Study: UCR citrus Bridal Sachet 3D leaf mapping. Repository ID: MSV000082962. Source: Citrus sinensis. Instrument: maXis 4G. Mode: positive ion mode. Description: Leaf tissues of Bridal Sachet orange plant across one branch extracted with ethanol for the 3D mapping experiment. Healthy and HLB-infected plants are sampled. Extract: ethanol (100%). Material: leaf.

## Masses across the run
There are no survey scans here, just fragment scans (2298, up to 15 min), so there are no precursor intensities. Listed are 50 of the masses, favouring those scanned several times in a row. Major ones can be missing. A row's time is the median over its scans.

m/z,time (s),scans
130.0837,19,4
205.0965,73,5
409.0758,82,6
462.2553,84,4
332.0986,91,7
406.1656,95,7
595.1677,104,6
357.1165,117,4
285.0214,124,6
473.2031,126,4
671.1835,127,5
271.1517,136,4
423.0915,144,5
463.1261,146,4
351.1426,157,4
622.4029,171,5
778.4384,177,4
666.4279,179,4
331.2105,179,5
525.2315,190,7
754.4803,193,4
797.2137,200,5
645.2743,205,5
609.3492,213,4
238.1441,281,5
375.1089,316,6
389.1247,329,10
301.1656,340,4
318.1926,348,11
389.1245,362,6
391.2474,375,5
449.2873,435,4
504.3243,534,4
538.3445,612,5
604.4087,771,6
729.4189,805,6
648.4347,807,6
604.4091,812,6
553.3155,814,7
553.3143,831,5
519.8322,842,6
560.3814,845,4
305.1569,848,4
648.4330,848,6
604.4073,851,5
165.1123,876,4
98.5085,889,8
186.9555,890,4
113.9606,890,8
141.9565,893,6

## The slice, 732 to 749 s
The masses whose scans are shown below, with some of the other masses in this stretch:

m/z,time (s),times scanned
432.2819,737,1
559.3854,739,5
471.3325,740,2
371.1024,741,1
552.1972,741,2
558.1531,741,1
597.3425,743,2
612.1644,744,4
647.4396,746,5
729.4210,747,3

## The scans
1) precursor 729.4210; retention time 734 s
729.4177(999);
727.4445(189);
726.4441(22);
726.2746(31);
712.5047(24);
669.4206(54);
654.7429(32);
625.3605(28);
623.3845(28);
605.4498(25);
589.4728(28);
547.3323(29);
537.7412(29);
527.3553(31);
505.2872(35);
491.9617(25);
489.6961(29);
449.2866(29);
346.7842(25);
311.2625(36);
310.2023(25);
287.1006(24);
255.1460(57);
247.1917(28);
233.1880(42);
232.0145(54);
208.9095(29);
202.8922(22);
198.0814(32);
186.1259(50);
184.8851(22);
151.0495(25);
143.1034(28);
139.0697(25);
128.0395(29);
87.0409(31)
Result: Ion formula probably C36H66KO12+. This ion alone may not settle the call.

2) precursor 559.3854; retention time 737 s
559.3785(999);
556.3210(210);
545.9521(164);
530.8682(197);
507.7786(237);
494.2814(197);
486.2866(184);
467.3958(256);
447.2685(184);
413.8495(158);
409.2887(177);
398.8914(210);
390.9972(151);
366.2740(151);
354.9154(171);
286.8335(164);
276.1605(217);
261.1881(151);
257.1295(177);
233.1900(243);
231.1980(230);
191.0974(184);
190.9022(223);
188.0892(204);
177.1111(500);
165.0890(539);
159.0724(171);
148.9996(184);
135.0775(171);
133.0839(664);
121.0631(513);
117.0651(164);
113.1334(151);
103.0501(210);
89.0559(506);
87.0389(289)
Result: Ion formula probably C30H55O9+. This scan alone may not settle the call. Some main peaks are unassigned, so the spectrum may be mixed.

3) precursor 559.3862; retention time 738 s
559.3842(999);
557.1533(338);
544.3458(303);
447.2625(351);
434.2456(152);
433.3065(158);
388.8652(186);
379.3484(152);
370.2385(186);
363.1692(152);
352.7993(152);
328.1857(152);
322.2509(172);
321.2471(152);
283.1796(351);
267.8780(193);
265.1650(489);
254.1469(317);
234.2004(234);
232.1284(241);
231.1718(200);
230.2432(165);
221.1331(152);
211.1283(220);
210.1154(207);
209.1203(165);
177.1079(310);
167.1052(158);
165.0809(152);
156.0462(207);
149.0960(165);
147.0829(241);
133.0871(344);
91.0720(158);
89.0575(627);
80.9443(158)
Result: Ion formula probably C30H55O9+. This scan alone may not settle the call. Some main peaks are unassigned, so the spectrum may be mixed.

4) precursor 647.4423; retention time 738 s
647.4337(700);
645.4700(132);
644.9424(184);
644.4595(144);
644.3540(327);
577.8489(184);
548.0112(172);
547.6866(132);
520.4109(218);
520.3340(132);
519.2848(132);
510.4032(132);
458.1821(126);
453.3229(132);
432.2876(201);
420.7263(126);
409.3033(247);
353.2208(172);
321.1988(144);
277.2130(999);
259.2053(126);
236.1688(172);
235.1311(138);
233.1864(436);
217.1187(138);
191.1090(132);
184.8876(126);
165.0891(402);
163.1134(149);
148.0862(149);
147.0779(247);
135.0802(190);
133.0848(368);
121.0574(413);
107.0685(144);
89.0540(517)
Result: Ion formula probably C34H63O11+. This scan alone may not settle the call. Some main peaks are unassigned, so the spectrum may be mixed.

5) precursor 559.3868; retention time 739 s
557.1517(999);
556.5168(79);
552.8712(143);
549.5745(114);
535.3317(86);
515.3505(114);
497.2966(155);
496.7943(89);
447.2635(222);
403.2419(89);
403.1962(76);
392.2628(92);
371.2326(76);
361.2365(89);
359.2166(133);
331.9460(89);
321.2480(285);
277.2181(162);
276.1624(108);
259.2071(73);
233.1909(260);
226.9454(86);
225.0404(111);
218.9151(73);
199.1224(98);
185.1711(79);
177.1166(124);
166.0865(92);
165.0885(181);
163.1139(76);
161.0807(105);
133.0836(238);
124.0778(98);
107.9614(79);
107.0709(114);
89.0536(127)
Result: Ion formula probably C30H55O9+. This scan alone may not settle the call. Some main peaks are unassigned, so the spectrum may be mixed.

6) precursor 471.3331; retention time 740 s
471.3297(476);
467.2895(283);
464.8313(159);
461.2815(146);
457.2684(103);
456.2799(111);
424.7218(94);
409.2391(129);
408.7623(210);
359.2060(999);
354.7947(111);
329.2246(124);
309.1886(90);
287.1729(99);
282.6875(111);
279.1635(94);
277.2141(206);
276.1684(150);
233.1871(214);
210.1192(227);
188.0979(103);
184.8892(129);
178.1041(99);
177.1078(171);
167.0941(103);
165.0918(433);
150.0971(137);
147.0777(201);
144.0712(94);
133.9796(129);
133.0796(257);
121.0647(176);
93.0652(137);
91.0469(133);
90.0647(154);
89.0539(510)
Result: Ion formula probably C26H47O7+. This scan alone may not settle the call. Some main peaks are unassigned, so the spectrum may be mixed.

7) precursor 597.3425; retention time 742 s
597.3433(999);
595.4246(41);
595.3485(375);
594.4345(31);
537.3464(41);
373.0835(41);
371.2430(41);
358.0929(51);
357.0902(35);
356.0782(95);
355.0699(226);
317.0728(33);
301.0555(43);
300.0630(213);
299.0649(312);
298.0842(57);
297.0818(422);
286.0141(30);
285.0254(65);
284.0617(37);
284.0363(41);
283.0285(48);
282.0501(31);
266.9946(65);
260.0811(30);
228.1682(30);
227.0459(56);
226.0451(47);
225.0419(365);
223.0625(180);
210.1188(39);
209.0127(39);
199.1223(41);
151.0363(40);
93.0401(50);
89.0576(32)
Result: Likely siloxane background ion.

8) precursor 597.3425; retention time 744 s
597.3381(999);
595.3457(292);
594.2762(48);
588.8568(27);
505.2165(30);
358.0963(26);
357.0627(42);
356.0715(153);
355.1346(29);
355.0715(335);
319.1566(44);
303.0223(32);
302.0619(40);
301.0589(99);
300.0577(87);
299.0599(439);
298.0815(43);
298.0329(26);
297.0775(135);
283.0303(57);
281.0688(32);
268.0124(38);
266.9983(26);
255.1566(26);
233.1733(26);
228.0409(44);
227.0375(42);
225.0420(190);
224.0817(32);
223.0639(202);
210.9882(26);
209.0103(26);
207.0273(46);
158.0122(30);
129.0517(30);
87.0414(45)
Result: Likely siloxane background ion.

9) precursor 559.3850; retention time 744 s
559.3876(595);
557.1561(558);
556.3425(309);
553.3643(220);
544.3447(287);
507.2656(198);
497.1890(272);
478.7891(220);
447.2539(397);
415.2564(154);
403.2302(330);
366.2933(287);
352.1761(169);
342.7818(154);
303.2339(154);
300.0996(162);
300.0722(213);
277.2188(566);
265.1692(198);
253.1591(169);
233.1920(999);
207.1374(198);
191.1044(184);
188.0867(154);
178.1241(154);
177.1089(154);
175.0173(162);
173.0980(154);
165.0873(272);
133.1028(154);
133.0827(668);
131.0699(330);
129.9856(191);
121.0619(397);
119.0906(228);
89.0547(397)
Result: Ion formula probably C30H55O9+. This scan alone may not settle the call. Some main peaks are unassigned, so the spectrum may be mixed.

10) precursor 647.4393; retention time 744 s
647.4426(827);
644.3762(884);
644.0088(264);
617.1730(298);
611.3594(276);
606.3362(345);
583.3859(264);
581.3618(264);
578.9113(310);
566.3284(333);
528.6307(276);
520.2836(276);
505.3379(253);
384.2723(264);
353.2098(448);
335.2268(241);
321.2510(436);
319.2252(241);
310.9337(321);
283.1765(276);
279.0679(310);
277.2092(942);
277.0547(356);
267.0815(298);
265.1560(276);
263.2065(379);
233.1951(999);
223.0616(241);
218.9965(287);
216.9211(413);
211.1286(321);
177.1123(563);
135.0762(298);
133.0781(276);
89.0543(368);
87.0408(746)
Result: Ion formula probably C34H63O11+. This scan alone may not settle the call. Some main peaks are unassigned, so the spectrum may be mixed.

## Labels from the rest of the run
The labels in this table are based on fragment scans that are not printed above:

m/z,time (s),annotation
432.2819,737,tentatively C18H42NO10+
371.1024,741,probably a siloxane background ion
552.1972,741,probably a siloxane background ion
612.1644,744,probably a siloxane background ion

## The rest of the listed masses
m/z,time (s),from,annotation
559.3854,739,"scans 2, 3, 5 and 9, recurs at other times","tentatively C30H55O9+ (the spectrum may be mixed) (perhaps background, or a peak's tail)"
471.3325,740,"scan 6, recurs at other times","tentatively C26H47O7+ (the spectrum may be mixed) (perhaps background, or a peak's tail)"
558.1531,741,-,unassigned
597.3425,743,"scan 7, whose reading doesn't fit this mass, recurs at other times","unassigned (perhaps background, or a peak's tail)"
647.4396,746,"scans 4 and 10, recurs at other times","tentatively C34H63O11+ (the spectrum may be mixed) (perhaps background, or a peak's tail)"
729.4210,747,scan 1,tentatively C36H66KO12+